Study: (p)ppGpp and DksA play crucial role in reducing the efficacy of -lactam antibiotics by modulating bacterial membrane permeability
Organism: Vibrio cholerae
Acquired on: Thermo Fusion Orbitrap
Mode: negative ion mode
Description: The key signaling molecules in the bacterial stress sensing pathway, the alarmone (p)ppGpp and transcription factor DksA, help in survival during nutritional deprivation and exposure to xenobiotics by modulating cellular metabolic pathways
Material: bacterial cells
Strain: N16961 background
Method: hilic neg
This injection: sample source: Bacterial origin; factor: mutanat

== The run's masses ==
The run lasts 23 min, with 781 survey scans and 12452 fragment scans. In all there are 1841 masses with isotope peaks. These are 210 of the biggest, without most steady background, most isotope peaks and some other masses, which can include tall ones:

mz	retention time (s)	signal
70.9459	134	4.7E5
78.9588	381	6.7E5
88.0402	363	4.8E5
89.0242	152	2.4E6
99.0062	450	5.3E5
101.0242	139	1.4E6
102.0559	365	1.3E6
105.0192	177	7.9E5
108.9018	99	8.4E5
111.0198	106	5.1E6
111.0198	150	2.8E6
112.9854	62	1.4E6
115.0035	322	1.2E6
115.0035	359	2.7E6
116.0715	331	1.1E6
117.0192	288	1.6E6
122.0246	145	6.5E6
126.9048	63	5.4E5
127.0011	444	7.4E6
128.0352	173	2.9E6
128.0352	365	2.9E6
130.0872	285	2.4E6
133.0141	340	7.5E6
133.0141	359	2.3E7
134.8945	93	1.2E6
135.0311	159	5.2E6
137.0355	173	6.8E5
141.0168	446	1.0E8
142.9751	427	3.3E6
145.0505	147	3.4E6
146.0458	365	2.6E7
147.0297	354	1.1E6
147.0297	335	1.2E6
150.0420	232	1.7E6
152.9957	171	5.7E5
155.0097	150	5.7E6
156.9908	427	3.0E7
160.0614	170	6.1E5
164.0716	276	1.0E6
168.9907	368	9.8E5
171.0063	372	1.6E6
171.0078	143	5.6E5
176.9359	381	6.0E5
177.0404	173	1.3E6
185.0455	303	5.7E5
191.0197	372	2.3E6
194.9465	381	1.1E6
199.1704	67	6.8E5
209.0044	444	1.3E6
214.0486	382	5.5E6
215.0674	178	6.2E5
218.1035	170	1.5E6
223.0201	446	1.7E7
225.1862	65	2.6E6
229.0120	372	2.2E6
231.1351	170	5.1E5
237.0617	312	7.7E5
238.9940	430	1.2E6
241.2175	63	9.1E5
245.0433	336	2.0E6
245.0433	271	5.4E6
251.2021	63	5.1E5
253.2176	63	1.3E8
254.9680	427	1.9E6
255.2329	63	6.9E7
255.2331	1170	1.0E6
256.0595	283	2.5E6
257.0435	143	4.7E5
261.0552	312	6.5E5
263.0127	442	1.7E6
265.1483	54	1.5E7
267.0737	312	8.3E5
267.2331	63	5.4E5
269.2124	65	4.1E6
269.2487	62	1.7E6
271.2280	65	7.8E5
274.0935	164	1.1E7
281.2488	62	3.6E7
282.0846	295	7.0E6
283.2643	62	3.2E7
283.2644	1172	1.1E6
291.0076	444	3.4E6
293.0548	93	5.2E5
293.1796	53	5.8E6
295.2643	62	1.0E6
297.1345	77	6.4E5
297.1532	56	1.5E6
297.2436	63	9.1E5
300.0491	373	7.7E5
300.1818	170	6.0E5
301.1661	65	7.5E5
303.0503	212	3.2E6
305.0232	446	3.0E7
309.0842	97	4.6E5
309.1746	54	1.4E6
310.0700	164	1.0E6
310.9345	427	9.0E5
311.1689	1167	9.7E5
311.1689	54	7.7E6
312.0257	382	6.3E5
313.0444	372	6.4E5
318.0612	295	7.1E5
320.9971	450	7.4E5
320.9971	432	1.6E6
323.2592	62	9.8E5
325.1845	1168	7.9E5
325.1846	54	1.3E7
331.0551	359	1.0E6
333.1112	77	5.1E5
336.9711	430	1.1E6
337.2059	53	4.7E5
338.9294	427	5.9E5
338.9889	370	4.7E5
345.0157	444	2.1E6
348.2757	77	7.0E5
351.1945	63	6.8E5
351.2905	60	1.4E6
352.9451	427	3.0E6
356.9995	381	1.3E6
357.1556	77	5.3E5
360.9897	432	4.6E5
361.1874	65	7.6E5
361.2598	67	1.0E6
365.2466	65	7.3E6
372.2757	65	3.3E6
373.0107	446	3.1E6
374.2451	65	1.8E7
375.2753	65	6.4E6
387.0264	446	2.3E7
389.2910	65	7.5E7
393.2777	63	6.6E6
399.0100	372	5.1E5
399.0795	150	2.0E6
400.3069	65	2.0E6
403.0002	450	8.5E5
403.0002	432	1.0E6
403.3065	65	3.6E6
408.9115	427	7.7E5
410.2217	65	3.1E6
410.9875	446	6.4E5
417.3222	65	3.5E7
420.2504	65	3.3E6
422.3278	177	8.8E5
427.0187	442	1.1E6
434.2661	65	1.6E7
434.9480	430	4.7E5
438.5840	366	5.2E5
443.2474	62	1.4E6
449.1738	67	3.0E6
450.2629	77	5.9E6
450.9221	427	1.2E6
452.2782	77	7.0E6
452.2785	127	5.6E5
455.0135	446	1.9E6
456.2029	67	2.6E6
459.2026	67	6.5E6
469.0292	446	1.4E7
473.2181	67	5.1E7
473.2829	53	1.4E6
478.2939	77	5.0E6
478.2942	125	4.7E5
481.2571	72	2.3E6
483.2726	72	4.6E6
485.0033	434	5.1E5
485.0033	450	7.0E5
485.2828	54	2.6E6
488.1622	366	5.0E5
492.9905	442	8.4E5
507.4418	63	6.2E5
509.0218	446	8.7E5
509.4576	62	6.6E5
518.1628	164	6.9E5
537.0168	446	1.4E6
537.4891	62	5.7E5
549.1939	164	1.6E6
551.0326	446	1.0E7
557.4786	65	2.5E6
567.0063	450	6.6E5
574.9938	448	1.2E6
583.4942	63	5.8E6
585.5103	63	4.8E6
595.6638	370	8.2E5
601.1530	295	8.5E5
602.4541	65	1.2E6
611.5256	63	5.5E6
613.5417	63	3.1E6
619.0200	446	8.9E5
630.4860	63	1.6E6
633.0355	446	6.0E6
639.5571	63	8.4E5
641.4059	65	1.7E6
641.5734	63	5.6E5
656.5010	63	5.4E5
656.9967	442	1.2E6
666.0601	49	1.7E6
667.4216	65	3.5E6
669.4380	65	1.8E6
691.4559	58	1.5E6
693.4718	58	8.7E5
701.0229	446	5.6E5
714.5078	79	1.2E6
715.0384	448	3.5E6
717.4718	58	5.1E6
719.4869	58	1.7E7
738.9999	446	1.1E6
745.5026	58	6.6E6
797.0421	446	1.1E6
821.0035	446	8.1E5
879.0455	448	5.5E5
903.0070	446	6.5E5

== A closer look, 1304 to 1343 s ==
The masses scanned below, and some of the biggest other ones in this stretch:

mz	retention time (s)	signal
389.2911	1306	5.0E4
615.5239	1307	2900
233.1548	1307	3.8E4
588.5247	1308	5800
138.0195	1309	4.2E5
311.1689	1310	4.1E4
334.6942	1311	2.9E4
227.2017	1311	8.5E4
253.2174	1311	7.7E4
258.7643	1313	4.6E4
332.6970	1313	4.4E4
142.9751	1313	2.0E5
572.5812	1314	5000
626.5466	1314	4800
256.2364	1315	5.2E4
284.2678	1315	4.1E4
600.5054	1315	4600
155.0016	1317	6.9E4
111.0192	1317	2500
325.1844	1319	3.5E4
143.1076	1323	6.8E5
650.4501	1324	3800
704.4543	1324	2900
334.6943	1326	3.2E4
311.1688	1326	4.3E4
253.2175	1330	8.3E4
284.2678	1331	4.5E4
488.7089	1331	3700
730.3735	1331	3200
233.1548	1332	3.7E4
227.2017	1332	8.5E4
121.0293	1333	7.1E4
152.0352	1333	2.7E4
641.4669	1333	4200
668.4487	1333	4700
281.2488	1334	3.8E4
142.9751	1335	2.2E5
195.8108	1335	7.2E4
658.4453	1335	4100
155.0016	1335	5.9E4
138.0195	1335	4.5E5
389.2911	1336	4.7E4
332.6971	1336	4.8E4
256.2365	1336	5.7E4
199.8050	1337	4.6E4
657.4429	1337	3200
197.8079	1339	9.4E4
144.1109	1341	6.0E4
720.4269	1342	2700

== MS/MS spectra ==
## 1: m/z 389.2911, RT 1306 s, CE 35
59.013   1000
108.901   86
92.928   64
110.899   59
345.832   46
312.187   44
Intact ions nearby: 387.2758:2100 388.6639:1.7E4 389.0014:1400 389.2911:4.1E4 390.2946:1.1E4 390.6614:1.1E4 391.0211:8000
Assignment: Tentative composition C21H41O6-.
Peak formulas, by exact mass: 59.013 = C2H3O2-

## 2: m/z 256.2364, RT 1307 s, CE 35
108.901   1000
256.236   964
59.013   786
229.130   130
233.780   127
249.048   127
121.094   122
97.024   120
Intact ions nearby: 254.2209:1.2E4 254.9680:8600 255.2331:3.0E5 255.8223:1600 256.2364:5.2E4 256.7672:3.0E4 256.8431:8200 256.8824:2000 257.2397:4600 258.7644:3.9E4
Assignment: The ion is C16H31O2-. The selected precursor is its M+1 isotope peak.

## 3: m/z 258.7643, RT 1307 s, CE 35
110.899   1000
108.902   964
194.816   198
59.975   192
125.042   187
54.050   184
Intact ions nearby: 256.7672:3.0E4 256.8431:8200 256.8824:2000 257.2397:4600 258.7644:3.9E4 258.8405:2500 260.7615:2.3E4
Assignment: Reads as inorganic or metal-containing ion. This scan alone may not settle the call.

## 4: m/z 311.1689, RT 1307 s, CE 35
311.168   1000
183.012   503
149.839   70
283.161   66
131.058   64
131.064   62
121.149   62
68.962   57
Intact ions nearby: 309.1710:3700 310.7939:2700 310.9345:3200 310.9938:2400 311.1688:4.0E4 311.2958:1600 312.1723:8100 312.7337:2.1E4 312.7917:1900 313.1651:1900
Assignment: Tentative composition C17H27O3S-.
Peak formulas, by exact mass: 311.168 = C17H27O3S- (precursor) | 183.012 = C8H7O3S-
Chance of each structure for C17H28O3S [M-H]-: C11-LAS, CCCCCCC(CCCC)c1ccc(S(=O)(=O)O)cc1 23% | 4-undecan-3-ylbenzenesulfonic acid, CCCCCCCCC(CC)c1ccc(S(=O)(=O)O)cc1 6% | 4-undecylbenzenesulfonic acid, CCCCCCCCCCCc1ccc(S(=O)(=O)O)cc1 5% | none of these 66%

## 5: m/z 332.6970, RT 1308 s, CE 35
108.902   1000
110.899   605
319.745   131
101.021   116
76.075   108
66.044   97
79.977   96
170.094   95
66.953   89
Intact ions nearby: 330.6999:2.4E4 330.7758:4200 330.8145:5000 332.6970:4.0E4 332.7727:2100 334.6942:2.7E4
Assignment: Reads as inorganic or metal-containing ion.

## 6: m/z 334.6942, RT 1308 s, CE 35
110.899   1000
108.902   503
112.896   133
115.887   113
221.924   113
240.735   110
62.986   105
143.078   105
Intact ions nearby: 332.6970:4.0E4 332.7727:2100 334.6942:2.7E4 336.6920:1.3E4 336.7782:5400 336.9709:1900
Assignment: Reads as inorganic or metal-containing ion.

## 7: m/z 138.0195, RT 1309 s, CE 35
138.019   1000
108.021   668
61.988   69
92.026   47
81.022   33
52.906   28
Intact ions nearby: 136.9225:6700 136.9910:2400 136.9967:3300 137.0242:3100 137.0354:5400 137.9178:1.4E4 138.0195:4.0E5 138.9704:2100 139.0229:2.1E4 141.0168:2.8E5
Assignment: The ion is C6H4NO3-.

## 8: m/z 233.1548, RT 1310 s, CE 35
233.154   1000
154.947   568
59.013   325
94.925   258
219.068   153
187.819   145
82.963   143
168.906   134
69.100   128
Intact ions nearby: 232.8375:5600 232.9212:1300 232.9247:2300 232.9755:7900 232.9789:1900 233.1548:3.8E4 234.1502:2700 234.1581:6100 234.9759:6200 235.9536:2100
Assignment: The ion is C15H21O2-. This scan alone may not settle the call. Some main peaks are unassigned, so the spectrum may be mixed.

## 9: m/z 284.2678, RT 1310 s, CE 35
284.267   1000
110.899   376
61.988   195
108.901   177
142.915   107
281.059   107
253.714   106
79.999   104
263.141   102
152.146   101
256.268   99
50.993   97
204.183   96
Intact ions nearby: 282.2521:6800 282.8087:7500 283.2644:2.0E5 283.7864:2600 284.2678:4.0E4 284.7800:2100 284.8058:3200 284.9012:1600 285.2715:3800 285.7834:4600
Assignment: Tentative composition C18H35O2-. The selected precursor is its M+1 isotope peak.

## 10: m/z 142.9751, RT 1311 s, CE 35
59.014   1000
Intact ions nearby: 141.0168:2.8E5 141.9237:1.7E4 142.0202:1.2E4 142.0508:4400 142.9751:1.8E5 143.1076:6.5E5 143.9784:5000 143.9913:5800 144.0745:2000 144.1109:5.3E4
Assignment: Tentative composition C2H4ClO5-. This ion alone may not settle the call. The spectrum may be mixed.

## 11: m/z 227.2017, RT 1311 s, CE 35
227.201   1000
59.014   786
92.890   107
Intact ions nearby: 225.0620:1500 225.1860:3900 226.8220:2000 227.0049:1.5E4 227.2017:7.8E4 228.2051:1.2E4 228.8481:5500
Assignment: Likely formula C14H28O2 ([M-H]-, ion C14H27O2-). This scan alone may not settle the call.
Peak formulas, by exact mass: 227.201 = C14H27O2- (precursor) | 59.014 = C2H3O2-
Chance of each structure for C14H28O2 [M-H]-: Dodecyl acetate, CCCCCCCCCCCCOC(C)=O 19% | dodecan-6-yl acetate, CCCCCCC(CCCCC)OC(C)=O 3% | none of these 78%

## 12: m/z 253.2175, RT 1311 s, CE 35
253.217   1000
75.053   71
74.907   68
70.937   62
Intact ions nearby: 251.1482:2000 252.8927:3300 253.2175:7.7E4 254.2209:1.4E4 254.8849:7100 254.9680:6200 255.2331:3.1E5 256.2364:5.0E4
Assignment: Tentative composition C16H29O2-.

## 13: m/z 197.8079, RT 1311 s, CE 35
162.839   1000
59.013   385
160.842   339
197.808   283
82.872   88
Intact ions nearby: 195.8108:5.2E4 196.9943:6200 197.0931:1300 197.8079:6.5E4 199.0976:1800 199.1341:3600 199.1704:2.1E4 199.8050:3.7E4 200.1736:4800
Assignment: Reads as inorganic or metal-containing ion.

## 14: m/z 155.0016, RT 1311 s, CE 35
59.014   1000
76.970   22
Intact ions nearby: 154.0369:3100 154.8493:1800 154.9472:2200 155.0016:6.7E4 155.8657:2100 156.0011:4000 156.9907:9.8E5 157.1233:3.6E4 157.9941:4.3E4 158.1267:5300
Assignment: Tentative composition C3H7O5S-. The call may need more than this one scan.
Peak formulas, by exact mass: 59.014 = C2H3O2-
Chance of each structure for C3H8O5S [M-H]-: LLQ, O=S(=O)(O)CC(O)CO 45% | 2,2-dihydroxypropane-1-sulfonic acid, CC(O)(O)CS(=O)(=O)O 3% | none of these 52%

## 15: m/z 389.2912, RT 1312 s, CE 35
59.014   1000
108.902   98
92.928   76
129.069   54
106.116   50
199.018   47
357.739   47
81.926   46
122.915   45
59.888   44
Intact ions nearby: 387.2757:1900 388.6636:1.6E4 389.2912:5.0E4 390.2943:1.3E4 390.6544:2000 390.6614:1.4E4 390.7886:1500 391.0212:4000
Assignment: The ion is C21H41O6-. This scan alone may not settle the call.
Peak formulas, by exact mass: 59.014 = C2H3O2-

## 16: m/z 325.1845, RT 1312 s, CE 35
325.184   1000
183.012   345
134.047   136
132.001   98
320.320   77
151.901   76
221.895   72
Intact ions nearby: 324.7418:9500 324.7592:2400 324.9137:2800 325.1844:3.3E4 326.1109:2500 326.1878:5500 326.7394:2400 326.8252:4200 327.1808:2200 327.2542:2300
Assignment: The ion is C18H29O3S-. This scan alone may not settle the call.

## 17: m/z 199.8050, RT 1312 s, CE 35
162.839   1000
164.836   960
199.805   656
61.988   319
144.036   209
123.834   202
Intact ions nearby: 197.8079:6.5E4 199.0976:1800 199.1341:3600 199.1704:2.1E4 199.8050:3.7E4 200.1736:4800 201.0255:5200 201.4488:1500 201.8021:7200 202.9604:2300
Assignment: Reads as inorganic or metal-containing ion.

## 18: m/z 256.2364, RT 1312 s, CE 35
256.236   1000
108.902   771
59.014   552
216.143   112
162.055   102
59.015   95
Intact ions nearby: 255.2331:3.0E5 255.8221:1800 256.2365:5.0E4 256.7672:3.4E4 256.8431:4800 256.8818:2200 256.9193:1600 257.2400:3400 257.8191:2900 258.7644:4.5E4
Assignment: The ion is C16H31O2-. The selected precursor is its M+1 isotope peak.

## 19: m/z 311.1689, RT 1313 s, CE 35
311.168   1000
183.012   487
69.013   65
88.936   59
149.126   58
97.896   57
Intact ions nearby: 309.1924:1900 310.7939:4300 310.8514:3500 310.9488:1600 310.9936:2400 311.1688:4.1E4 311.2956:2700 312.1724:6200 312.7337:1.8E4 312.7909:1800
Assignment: Likely formula C17H28O3S ([M-H]-, ion C17H27O3S-). Likely class: Benzene and substituted derivatives.
Peak formulas, by exact mass: 311.168 = C17H27O3S- (precursor) | 183.012 = C8H7O3S-
Chance of each structure for C17H28O3S [M-H]-: C11-LAS, CCCCCCC(CCCC)c1ccc(S(=O)(=O)O)cc1 28% | 4-undecan-3-ylbenzenesulfonic acid, CCCCCCCCC(CC)c1ccc(S(=O)(=O)O)cc1 11% | 4-undecylbenzenesulfonic acid, CCCCCCCCCCCc1ccc(S(=O)(=O)O)cc1 5% | none of these 56%

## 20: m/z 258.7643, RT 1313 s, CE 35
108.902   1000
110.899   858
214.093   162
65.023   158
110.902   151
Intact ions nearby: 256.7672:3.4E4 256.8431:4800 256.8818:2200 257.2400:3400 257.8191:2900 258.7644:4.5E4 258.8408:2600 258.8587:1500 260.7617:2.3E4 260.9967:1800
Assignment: Reads as inorganic or metal-containing ion.

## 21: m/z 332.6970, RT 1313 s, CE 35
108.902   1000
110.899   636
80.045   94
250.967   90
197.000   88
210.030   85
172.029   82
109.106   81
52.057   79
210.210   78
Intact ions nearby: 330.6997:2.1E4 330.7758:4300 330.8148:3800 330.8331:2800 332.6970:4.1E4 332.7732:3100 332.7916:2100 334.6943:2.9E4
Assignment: Reads as inorganic or metal-containing ion. This scan alone may not settle the call.

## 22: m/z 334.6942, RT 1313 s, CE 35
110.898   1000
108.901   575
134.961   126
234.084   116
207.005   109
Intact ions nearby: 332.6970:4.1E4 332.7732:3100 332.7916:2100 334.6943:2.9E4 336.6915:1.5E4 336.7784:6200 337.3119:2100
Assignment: Reads as inorganic or metal-containing ion.

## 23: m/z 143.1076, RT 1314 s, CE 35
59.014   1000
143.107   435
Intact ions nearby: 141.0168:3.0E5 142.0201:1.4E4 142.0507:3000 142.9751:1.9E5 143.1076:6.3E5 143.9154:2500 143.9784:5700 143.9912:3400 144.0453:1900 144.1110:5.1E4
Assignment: Likely formula C8H16O2 ([M-H]-, ion C8H15O2-).
Peak formulas, by exact mass: 143.107 = C8H15O2- (precursor) | 59.014 = C2H3O2-
Chance of each structure for C8H16O2 [M-H]-: Hexyl acetate, CCCCCCOC(C)=O 25% | none of these 75%

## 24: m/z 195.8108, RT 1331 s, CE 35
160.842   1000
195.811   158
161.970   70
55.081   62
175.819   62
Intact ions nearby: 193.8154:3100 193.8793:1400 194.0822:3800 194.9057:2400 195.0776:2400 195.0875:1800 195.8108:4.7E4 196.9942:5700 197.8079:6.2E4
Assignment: Reads as inorganic or metal-containing ion.

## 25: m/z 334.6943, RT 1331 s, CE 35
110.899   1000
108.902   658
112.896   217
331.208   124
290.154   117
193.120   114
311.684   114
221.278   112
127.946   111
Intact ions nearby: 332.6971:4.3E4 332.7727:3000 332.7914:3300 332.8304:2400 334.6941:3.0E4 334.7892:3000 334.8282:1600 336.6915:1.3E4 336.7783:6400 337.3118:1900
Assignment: Reads as inorganic or metal-containing ion.

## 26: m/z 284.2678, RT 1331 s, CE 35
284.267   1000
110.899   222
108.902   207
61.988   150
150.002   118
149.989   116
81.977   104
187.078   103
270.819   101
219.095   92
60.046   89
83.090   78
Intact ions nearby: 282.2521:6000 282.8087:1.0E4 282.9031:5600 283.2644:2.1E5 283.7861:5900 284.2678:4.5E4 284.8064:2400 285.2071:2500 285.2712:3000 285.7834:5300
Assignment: Tentative composition C18H35O2-. The selected precursor is its M+1 isotope peak.

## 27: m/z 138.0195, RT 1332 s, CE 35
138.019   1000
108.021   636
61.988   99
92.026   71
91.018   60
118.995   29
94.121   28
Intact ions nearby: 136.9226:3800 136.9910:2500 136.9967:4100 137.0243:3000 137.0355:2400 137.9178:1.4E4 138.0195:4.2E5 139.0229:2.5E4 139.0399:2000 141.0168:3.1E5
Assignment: The ion is C6H4NO3-.

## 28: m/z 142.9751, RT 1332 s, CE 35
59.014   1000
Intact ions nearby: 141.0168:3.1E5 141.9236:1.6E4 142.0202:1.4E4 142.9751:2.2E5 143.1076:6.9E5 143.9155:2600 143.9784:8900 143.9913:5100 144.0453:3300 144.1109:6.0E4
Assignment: Tentative composition C2H4ClO5-. This ion alone may not settle the call. The spectrum may be mixed.

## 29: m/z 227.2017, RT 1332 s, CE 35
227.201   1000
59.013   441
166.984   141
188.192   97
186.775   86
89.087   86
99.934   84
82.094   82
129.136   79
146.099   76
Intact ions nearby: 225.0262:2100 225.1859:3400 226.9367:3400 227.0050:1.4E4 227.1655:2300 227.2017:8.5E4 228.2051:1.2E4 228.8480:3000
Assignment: The ion is C14H27O2-.

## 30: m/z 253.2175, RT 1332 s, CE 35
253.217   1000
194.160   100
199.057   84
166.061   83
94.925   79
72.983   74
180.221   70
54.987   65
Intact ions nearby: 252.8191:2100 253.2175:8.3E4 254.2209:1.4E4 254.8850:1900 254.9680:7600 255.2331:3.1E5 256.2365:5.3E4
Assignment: Tentative composition C16H29O2-.

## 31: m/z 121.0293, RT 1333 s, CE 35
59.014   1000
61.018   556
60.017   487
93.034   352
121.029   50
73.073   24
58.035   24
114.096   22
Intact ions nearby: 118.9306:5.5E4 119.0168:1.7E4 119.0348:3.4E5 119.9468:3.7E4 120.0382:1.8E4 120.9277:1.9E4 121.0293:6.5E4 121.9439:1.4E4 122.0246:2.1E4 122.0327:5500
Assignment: Likely formula C7H6O2 ([M-H]-, ion C7H5O2-).

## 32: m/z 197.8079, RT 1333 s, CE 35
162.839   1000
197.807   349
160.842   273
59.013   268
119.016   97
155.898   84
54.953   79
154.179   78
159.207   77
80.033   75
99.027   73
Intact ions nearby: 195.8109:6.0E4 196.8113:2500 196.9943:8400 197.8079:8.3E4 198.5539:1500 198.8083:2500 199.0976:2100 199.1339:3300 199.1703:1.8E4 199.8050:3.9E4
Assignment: Reads as inorganic or metal-containing ion.

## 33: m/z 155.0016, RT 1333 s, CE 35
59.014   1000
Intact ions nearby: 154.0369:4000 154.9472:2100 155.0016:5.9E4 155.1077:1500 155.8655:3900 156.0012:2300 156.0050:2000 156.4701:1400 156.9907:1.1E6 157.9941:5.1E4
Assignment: Tentative composition C3H7O5S-. The call may need more than this one scan.
Peak formulas, by exact mass: 59.014 = C2H3O2-
Chance of each structure for C3H8O5S [M-H]-: LLQ, O=S(=O)(O)CC(O)CO 45% | 2,2-dihydroxypropane-1-sulfonic acid, CC(O)(O)CS(=O)(=O)O 3% | none of these 52%

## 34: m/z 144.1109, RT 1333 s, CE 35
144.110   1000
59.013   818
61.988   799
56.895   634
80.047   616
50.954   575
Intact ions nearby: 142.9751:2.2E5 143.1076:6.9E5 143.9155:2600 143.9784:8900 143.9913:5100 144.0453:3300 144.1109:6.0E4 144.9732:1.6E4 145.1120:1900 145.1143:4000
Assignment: The ion is C8H15O2-. The selected precursor is its M+1 isotope peak.

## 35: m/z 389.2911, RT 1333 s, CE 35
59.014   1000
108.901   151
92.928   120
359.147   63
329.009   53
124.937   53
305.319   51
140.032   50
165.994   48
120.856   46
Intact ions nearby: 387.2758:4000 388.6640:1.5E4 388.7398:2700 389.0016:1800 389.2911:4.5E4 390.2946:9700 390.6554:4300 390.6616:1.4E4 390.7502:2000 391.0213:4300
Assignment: The ion is C21H41O6-. This scan alone may not settle the call.
Peak formulas, by exact mass: 59.014 = C2H3O2-

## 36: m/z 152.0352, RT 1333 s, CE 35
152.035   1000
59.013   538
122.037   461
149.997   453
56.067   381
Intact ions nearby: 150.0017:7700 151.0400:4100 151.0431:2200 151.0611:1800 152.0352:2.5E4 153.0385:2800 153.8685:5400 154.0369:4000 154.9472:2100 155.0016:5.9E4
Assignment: Likely formula C7H7NO3 ([M-H]-, ion C7H6NO3-).

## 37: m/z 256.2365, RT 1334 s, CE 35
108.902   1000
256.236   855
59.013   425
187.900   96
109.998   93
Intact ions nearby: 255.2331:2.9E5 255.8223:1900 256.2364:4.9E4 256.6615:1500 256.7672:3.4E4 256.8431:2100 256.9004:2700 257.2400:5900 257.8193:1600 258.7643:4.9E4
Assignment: The ion is C16H31O2-. The selected precursor is its M+1 isotope peak.

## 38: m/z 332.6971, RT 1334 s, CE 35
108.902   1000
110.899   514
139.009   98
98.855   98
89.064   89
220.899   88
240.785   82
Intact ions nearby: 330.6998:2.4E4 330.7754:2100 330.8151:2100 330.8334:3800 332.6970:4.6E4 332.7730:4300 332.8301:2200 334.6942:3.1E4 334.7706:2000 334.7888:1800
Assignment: Reads as inorganic or metal-containing ion. This scan alone may not settle the call.

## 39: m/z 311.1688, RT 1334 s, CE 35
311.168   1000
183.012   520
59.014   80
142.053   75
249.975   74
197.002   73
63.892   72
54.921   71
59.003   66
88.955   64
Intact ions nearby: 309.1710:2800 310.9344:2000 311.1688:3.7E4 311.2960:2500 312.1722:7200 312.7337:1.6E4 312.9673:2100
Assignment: Likely formula C17H28O3S ([M-H]-, ion C17H27O3S-). Likely class: Benzene and substituted derivatives. This scan alone may not settle the call.
Peak formulas, by exact mass: 311.168 = C17H27O3S- (precursor) | 183.012 = C8H7O3S- | 59.014 = C2H3O2-
Chance of each structure for C17H28O3S [M-H]-: 4-undecan-3-ylbenzenesulfonic acid, CCCCCCCCC(CC)c1ccc(S(=O)(=O)O)cc1 12% | 4-undecan-6-ylbenzenesulfonic acid, CCCCCC(CCCCC)c1ccc(S(=O)(=O)O)cc1 10% | C11-LAS, CCCCCCC(CCCC)c1ccc(S(=O)(=O)O)cc1 6% | 4-undecan-2-ylbenzenesulfonic acid, CCCCCCCCCC(C)c1ccc(S(=O)(=O)O)cc1 6% | none of these 66%

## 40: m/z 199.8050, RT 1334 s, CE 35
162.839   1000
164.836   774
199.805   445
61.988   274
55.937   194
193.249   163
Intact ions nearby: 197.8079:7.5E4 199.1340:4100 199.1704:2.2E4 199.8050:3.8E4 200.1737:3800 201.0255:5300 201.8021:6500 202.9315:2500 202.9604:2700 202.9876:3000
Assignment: Reads as inorganic or metal-containing ion. This scan alone may not settle the call.

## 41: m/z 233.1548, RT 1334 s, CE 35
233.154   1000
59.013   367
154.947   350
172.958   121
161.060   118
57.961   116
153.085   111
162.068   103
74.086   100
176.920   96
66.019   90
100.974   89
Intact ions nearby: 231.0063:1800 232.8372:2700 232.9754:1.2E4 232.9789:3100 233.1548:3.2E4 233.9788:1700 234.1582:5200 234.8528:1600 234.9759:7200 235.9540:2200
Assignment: Tentative composition C15H21O2-.

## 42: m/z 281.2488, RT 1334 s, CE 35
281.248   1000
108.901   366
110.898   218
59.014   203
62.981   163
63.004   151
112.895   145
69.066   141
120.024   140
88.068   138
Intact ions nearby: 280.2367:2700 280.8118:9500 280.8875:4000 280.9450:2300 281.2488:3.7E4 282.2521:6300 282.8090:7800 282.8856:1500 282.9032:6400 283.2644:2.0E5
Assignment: Tentative composition C18H33O2-. This scan alone may not settle the call. Some main peaks are unassigned, so the spectrum may be mixed.

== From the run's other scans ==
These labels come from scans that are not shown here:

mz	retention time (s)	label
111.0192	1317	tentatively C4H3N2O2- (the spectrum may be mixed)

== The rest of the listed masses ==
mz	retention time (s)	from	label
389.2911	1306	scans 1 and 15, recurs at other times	tentatively C21H41O6- (perhaps background, or a peak's tail)
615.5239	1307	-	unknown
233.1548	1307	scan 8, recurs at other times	probably C15H21O2- (the spectrum may be mixed) (perhaps background, or a peak's tail)
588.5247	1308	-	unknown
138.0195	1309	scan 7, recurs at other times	probably C6H4NO3- (perhaps background, or a peak's tail)
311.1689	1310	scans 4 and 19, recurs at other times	probably C17H28O3S [M-H]- (perhaps background, or a peak's tail)
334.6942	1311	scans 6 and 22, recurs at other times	probably an inorganic or metal-containing ion (perhaps background, or a peak's tail)
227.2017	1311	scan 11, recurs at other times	probably C14H28O2 [M-H]- (perhaps background, or a peak's tail)
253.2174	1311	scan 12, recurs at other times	tentatively C16H29O2- (perhaps background, or a peak's tail)
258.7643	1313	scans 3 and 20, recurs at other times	probably an inorganic or metal-containing ion (perhaps background, or a peak's tail)
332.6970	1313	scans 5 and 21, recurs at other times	probably an inorganic or metal-containing ion (perhaps background, or a peak's tail)
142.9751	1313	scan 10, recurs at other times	tentatively C2H4ClO5- (the spectrum may be mixed) (perhaps background, or a peak's tail)
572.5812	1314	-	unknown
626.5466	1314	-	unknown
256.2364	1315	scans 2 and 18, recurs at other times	perhaps an isotope peak of C16H31O2- (perhaps background, or a peak's tail)
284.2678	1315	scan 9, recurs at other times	perhaps an isotope peak of C18H35O2- (perhaps background, or a peak's tail)
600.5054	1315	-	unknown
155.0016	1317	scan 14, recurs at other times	tentatively C3H7O5S- (perhaps background, or a peak's tail)
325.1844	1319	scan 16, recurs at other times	probably C18H29O3S- (perhaps background, or a peak's tail)
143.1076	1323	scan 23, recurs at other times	probably C8H16O2 [M-H]- (perhaps background, or a peak's tail)
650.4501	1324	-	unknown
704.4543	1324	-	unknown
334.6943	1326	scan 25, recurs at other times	probably an inorganic or metal-containing ion (perhaps background, or a peak's tail)
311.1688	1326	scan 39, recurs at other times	probably C17H28O3S [M-H]- (perhaps background, or a peak's tail)
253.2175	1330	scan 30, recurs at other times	tentatively C16H29O2- (perhaps background, or a peak's tail)
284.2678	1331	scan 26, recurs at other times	perhaps an isotope peak of C18H35O2- (perhaps background, or a peak's tail)
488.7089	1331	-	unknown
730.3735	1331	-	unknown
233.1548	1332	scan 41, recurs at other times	tentatively C15H21O2- (perhaps background, or a peak's tail)
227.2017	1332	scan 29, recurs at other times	probably C14H27O2- (perhaps background, or a peak's tail)
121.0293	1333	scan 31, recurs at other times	probably C7H6O2 [M-H]- (perhaps background, or a peak's tail)
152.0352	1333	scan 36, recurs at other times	probably C7H7NO3 [M-H]- (perhaps background, or a peak's tail)
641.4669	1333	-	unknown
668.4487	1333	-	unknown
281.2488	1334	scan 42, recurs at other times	tentatively C18H33O2- (the spectrum may be mixed) (perhaps background, or a peak's tail)
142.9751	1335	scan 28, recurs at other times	tentatively C2H4ClO5- (the spectrum may be mixed) (perhaps background, or a peak's tail)
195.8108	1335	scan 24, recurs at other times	probably an inorganic or metal-containing ion (perhaps background, or a peak's tail)
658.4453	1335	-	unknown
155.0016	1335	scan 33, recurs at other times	tentatively C3H7O5S- (perhaps background, or a peak's tail)
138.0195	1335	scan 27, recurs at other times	probably C6H4NO3- (perhaps background, or a peak's tail)
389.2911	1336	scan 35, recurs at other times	probably C21H41O6- (perhaps background, or a peak's tail)
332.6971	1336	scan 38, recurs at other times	probably an inorganic or metal-containing ion (perhaps background, or a peak's tail)
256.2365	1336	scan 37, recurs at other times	perhaps an isotope peak of C16H31O2- (perhaps background, or a peak's tail)
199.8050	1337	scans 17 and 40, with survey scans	probably an isotope peak of 197.8079
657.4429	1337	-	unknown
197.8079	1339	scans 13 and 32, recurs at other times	probably an inorganic or metal-containing ion (perhaps background, or a peak's tail)
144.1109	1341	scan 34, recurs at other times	perhaps an isotope peak of C8H15O2- (perhaps background, or a peak's tail)
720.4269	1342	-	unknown